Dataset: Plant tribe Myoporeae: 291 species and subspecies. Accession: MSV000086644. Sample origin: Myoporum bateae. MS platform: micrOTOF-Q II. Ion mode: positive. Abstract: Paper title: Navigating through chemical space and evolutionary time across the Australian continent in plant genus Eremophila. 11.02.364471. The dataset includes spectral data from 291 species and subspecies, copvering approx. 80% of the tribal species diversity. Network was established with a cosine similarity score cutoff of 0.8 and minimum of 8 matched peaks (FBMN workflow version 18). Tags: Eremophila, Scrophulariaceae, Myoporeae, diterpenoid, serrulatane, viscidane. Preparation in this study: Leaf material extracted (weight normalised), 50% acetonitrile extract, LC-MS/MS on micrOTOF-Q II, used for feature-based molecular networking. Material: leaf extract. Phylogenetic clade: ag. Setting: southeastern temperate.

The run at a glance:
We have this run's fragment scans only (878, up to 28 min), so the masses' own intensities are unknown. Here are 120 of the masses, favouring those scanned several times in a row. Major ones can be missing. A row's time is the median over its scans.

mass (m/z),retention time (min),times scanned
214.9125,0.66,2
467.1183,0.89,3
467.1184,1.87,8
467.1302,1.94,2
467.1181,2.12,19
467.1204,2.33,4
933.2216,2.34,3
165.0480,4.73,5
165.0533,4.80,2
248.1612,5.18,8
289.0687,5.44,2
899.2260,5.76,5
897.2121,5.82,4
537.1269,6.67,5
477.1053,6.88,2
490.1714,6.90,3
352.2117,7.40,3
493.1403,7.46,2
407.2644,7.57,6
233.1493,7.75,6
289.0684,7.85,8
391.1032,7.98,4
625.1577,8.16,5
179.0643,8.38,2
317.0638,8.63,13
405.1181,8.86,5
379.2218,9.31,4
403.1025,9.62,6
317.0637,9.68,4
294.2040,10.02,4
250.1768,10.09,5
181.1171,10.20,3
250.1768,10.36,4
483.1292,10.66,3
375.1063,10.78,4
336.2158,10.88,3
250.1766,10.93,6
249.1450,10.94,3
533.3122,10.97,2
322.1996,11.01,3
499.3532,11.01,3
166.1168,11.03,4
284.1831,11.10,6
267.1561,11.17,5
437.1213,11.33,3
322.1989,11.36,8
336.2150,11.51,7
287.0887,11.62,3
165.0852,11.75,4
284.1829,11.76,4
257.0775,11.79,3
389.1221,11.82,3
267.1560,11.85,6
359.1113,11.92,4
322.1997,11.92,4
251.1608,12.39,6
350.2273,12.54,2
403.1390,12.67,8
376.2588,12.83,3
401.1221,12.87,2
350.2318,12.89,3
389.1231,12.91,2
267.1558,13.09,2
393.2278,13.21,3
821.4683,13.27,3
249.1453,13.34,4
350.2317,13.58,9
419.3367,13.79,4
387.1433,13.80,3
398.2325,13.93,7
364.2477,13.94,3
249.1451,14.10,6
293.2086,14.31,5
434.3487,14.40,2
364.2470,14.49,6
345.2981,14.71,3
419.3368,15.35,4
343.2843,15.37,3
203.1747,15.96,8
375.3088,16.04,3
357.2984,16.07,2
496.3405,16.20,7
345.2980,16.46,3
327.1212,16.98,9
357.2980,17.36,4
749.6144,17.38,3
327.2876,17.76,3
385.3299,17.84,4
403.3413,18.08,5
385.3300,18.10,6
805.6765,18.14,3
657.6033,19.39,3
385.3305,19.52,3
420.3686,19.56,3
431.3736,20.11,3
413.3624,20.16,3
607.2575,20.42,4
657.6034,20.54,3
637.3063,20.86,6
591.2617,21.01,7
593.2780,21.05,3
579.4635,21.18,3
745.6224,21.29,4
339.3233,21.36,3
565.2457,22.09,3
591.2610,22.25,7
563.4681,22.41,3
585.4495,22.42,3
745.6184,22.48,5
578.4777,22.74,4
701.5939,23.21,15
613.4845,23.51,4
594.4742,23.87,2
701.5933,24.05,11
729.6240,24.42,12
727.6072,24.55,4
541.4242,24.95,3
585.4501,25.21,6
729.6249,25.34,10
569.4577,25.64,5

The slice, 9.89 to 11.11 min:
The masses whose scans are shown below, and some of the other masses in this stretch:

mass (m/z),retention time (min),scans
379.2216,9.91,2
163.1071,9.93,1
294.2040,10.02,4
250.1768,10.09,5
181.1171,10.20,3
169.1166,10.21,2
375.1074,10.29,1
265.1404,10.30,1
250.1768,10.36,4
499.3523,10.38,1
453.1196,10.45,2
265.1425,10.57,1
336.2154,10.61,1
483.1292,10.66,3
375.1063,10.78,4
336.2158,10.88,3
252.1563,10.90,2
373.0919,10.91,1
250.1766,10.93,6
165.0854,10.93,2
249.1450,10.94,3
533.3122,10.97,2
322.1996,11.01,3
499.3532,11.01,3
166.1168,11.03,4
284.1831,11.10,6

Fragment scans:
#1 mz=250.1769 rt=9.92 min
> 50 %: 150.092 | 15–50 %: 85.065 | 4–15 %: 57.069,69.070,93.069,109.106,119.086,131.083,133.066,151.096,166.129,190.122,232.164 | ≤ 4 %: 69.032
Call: Ranked ion formulas (unconfirmed): C15H24NO2+ 0.77. The first would be C15H23NO2 as [M+H]+. Assuming C15H24NO2+: peaks explained: 190.122 C12H16NO+, 150.092 C9H12NO+, 133.066 C9H9O+, 119.086 C9H11+, 93.069 C7H9+, 85.065 C5H9O+, 69.070 C5H9+, 57.069 C4H9+. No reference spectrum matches.

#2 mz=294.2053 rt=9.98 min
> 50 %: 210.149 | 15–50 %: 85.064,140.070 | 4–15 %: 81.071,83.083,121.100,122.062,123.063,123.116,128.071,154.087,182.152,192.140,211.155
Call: C17H28NO3+; most likely C17H27NO3 as [M+H]+. No structure assigned.
Assigned peaks: 210.149 C12H20NO2+ (C5H8O lost) | 192.140 C12H18NO+ | 182.152 C11H20NO+ | 154.087 C8H12NO2+ | 140.070 C7H10NO2+ | 128.071 C6H10NO2+ | 123.116 C9H15+ | 121.100 C9H13+ | 85.064 C5H9O+ | 81.071 C6H9+

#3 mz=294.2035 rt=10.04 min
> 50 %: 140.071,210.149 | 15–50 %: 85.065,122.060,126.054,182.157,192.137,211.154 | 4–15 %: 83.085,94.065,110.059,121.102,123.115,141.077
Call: C17H28NO3+; most likely C17H27NO3 as [M+H]+. No structure assigned.
Assigned peaks: 210.149 C12H20NO2+ (C5H8O lost) | 192.137 C12H18NO+ | 182.157 C11H20NO+ | 140.071 C7H10NO2+ | 126.054 C6H8NO2+ | 123.115 C9H15+ | 122.060 C7H8NO+ | 121.102 C9H13+ | 110.059 C6H8NO+ | 94.065 C6H8N+ | 85.065 C5H9O+ | 83.085 C6H11+

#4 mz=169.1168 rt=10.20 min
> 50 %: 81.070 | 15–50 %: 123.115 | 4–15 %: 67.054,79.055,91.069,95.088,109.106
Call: No confident formula. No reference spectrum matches.

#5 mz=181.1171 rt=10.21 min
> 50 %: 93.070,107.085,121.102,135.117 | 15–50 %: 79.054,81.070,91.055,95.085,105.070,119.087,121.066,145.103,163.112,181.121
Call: No confident formula. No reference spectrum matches.

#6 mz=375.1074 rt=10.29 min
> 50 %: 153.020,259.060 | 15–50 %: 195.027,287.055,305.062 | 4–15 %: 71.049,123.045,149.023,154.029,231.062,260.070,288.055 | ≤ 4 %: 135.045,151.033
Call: C19H19O8+; most likely C19H18O8 as [M+H]+. No structure assigned. Likely class: Flavonoids.
Assigned peaks: 287.055 C15H11O6+ (C4H8O2 lost) | 259.060 C14H11O5+ | 195.027 C9H7O5+ | 153.020 C7H5O4+ | 149.023 C8H5O3+ | 123.045 C7H7O2+ | 71.049 C4H7O+

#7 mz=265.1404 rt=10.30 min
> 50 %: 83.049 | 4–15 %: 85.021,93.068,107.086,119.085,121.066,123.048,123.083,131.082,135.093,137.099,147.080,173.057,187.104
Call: Ion formula probably C15H21O4+.
Assigned peaks: 147.080 C10H11O+ | 121.066 C8H9O+ | 119.085 C9H11+ | 107.086 C8H11+ | 83.049 C5H7O+
Chance of each structure for C15H20O4 [M+H]+: 0.10 hydroxyanthecotulide, C=C1C(=O)OCC1C(O)C=C(C)CC(=O)C=C(C)C | 0.90 not listed

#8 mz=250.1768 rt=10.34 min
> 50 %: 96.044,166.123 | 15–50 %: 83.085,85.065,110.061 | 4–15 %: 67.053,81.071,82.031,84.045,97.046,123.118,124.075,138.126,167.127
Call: Fragments with one fitting formula: 123.118 C9H15+, 84.045 C4H6NO+, 83.085 C6H11+, 81.071 C6H9+. Ranked ion formulas (unconfirmed): C15H24NO2+ 0.27. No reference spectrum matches.

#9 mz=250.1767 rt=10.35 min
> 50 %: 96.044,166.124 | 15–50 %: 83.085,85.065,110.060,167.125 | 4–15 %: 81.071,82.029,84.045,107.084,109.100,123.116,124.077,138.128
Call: Fragments with one fitting formula: 83.085 C6H11+, 81.071 C6H9+. Ranked ion formulas (unconfirmed): C15H24NO2+ 0.34. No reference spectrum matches.

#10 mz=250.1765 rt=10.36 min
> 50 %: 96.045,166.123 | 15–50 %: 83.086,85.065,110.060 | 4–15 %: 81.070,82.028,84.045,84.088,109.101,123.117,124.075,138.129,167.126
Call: Fragments with one fitting formula: 138.129 C9H16N+, 84.045 C4H6NO+, 83.086 C6H11+. Ranked ion formulas (unconfirmed): C15H24NO2+ 0.22. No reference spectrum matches.

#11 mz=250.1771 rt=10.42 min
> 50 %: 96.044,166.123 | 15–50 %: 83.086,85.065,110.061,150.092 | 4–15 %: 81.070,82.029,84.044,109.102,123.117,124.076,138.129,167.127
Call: The ion is best explained as C15H24NO2+.
Assigned peaks: 166.123 C10H16NO+ (C5H8O lost) | 150.092 C9H12NO+ | 138.129 C9H16N+ | 124.076 C7H10NO+ | 123.117 C9H15+ | 110.061 C6H8NO+ | 109.102 C8H13+ | 96.044 C5H6NO+ | 85.065 C5H9O+ | 84.044 C4H6NO+ | 83.086 C6H11+ | 82.029 C4H4NO+ | 81.070 C6H9+

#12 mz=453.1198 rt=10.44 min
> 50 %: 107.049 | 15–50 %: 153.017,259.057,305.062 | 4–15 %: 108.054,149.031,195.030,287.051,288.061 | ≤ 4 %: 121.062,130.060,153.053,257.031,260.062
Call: Ranked ion formulas (unconfirmed): C22H21N4O5S+ 0.21. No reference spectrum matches.

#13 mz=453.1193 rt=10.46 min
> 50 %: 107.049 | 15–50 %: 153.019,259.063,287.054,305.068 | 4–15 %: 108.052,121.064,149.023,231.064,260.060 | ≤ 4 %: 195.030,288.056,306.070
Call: Ranked ion formulas (unconfirmed): C22H21N4O5S+ 0.14. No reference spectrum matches.

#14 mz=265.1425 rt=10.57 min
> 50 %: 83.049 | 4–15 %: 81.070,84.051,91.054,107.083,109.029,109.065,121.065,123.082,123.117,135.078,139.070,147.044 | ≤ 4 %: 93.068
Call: C15H21O4+; most likely C15H20O4 as [M+H]+. No structure assigned.
Assigned peaks: 147.044 C9H7O2+ | 123.117 C9H15+ | 123.082 C8H11O+ | 121.065 C8H9O+ | 109.065 C7H9O+ | 109.029 C6H5O2+ | 91.054 C7H7+ | 83.049 C5H7O+ | 81.070 C6H9+

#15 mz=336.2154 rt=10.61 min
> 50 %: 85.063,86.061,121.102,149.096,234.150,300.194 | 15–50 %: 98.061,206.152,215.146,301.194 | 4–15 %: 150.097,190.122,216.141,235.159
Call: Ion formula probably C19H30NO4+.
Assigned peaks: 300.194 C19H26NO2+ (2 H2O lost) | 234.150 C14H20NO2+ | 190.122 C12H16NO+ | 149.096 C10H13O+ | 121.102 C9H13+ | 98.061 C5H8NO+ | 86.061 C4H8NO+ | 85.063 C5H9O+

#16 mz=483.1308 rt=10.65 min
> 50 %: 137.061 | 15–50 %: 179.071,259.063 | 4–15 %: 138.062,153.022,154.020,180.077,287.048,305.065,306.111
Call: Ranked ion formulas (unconfirmed): C23H23N4O6S+ 0.09. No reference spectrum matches.

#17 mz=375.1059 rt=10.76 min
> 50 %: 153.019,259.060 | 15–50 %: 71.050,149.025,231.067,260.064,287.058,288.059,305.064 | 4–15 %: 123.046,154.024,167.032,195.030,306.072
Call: C19H19O8+; most likely C19H18O8 as [M+H]+. No structure assigned. Likely class: Flavonoids.
Assigned peaks: 305.064 C15H13O7+ (C4H6O lost) | 287.058 C15H11O6+ (C4H8O2 lost) | 259.060 C14H11O5+ | 231.067 C13H11O4+ | 195.030 C9H7O5+ | 153.019 C7H5O4+ | 149.025 C8H5O3+ | 123.046 C7H7O2+ | 71.050 C4H7O+

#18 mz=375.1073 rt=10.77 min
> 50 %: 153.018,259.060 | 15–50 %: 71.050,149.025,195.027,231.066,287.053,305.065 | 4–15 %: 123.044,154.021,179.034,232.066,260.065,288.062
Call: C19H19O8+; most likely C19H18O8 as [M+H]+. No structure assigned. Likely class: Flavonoids.
Assigned peaks: 305.065 C15H13O7+ (C4H6O lost) | 287.053 C15H11O6+ (C4H8O2 lost) | 259.060 C14H11O5+ | 231.066 C13H11O4+ | 179.034 C9H7O4+ | 153.018 C7H5O4+ | 149.025 C8H5O3+ | 123.044 C7H7O2+ | 71.050 C4H7O+

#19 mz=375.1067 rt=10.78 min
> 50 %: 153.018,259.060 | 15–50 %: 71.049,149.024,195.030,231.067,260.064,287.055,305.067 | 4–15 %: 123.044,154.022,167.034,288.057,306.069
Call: C19H19O8+; most likely C19H18O8 as [M+H]+. No structure assigned. Likely class: Flavonoids.
Assigned peaks: 305.067 C15H13O7+ (C4H6O lost) | 287.055 C15H11O6+ (C4H8O2 lost) | 259.060 C14H11O5+ | 231.067 C13H11O4+ | 195.030 C9H7O5+ | 167.034 C8H7O4+ | 153.018 C7H5O4+ | 149.024 C8H5O3+ | 123.044 C7H7O2+ | 71.049 C4H7O+

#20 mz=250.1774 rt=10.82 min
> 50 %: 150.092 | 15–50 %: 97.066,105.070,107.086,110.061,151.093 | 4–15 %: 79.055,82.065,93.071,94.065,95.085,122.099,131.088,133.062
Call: Ranked ion formulas (unconfirmed): C15H24NO2+ 0.36. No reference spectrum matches.

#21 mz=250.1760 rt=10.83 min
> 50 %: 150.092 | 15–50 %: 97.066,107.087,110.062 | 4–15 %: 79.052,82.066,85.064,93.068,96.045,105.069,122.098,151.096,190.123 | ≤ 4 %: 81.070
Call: Fragments with one fitting formula: 82.066 C5H8N+. Ranked ion formulas (unconfirmed): C10H24N3O4+ 0.33; C15H24NO2+ 0.25. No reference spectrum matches.

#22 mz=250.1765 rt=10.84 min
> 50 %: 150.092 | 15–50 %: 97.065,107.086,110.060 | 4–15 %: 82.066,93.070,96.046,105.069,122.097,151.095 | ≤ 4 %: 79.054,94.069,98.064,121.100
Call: Ranked ion formulas (unconfirmed): C15H24NO2+ 0.16. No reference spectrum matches.

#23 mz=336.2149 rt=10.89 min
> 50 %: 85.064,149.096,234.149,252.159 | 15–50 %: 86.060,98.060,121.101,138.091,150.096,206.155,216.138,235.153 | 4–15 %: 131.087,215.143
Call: Ion formula probably C19H30NO4+.
Assigned peaks: 252.159 C14H22NO3+ (C5H8O lost) | 234.149 C14H20NO2+ | 216.138 C14H18NO+ | 215.143 C15H19O+ | 206.155 C13H20NO+ | 149.096 C10H13O+ | 138.091 C8H12NO+ | 131.087 C10H11+ | 121.101 C9H13+ | 98.060 C5H8NO+ | 86.060 C4H8NO+ | 85.064 C5H9O+

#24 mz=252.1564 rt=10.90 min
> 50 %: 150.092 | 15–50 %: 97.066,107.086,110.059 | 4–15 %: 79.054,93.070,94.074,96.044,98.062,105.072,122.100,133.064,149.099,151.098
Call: Fragments with one fitting formula: 107.086 C8H11+. Ranked ion formulas (unconfirmed): C14H22NO3+ 0.31. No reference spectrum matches.

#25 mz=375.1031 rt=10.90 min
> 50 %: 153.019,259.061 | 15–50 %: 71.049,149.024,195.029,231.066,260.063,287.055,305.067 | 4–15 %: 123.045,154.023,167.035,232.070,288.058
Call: C19H19O8+; most likely C19H18O8 as [M+H]+. No structure assigned. Likely class: Flavonoids.
Assigned peaks: 305.067 C15H13O7+ (C4H6O lost) | 287.055 C15H11O6+ (C4H8O2 lost) | 259.061 C14H11O5+ | 231.066 C13H11O4+ | 195.029 C9H7O5+ | 167.035 C8H7O4+ | 153.019 C7H5O4+ | 149.024 C8H5O3+ | 123.045 C7H7O2+ | 71.049 C4H7O+

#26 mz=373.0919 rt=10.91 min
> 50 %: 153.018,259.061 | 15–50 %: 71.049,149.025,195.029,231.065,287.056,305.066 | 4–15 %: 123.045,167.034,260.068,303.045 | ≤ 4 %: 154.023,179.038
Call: Ion formula probably C19H17O8+.
Assigned peaks: 305.066 C15H13O7+ (C4H4O lost) | 287.056 C15H11O6+ (C4H6O2 lost) | 259.061 C14H11O5+ | 231.065 C13H11O4+ | 195.029 C9H7O5+ | 167.034 C8H7O4+ | 153.018 C7H5O4+ | 149.025 C8H5O3+ | 123.045 C7H7O2+ | 71.049 C4H7O+

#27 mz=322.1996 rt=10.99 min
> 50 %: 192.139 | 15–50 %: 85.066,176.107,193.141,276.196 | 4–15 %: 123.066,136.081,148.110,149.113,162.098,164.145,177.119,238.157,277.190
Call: Composition C18H28NO4+; not identified further.
Assigned peaks: 276.196 C17H26NO2+ (CH2O2 lost) | 192.139 C12H18NO+ | 176.107 C11H14NO+ | 164.145 C11H18N+ | 123.066 C4H11O4+ | 85.066 C5H9O+

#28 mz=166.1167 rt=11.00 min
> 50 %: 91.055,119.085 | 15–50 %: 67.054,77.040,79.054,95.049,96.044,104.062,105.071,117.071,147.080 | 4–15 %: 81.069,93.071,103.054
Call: No confident formula. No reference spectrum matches.

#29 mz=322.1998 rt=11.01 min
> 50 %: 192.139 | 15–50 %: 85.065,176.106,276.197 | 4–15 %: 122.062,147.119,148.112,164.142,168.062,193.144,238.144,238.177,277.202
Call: Composition C18H28NO4+; not identified further.
Assigned peaks: 276.197 C17H26NO2+ (CH2O2 lost) | 238.144 C13H20NO3+ (C5H8O lost) | 192.139 C12H18NO+ | 176.106 C11H14NO+ | 164.142 C11H18N+ | 148.112 C10H14N+ | 122.062 C7H8NO+ | 85.065 C5H9O+

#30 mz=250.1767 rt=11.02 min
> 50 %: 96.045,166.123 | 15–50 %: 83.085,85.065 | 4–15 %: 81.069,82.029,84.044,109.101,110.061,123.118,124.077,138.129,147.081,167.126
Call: Fragments with one fitting formula: 138.129 C9H16N+, 123.118 C9H15+, 83.085 C6H11+. Ranked ion formulas (unconfirmed): C15H24NO2+ 0.29. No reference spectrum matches.

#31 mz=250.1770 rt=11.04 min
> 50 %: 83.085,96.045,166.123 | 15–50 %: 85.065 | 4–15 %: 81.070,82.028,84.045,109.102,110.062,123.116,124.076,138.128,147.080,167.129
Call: The ion is best explained as C15H24NO2+.
Assigned peaks: 166.123 C10H16NO+ (C5H8O lost) | 147.080 C10H11O+ | 138.128 C9H16N+ | 124.076 C7H10NO+ | 123.116 C9H15+ | 110.062 C6H8NO+ | 109.102 C8H13+ | 96.045 C5H6NO+ | 85.065 C5H9O+ | 84.045 C4H6NO+ | 83.085 C6H11+ | 82.028 C4H4NO+ | 81.070 C6H9+

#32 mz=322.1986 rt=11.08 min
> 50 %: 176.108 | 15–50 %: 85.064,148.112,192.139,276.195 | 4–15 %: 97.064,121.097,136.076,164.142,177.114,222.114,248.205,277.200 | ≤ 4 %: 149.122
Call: Composition C18H28NO4+; not identified further.
Assigned peaks: 276.195 C17H26NO2+ (CH2O2 lost) | 222.114 C12H16NO3+ | 192.139 C12H18NO+ | 176.108 C11H14NO+ | 148.112 C10H14N+ | 136.076 C8H10NO+ | 97.064 C6H9O+ | 85.064 C5H9O+

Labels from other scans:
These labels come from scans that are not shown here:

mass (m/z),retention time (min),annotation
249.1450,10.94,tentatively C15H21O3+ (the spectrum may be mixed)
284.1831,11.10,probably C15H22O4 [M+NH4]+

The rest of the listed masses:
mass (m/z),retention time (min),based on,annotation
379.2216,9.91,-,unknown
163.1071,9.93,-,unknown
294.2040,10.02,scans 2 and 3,probably C17H27NO3 [M+H]+
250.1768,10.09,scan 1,unknown
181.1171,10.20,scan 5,unknown
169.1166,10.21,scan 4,unknown
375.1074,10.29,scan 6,probably C19H18O8 [M+H]+
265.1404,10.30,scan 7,tentatively C15H21O4+
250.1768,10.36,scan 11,C15H24NO2+
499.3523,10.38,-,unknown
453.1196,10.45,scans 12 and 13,unknown
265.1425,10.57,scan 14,probably C15H20O4 [M+H]+
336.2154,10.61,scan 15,tentatively C19H30NO4+
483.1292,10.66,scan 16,unknown
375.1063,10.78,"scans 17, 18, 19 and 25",probably C19H18O8 [M+H]+
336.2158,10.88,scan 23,tentatively C19H30NO4+
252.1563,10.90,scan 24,unknown
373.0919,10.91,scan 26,tentatively C19H17O8+
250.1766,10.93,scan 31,C15H24NO2+
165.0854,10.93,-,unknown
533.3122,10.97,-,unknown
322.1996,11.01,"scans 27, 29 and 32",C18H28NO4+
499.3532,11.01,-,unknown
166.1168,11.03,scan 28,unknown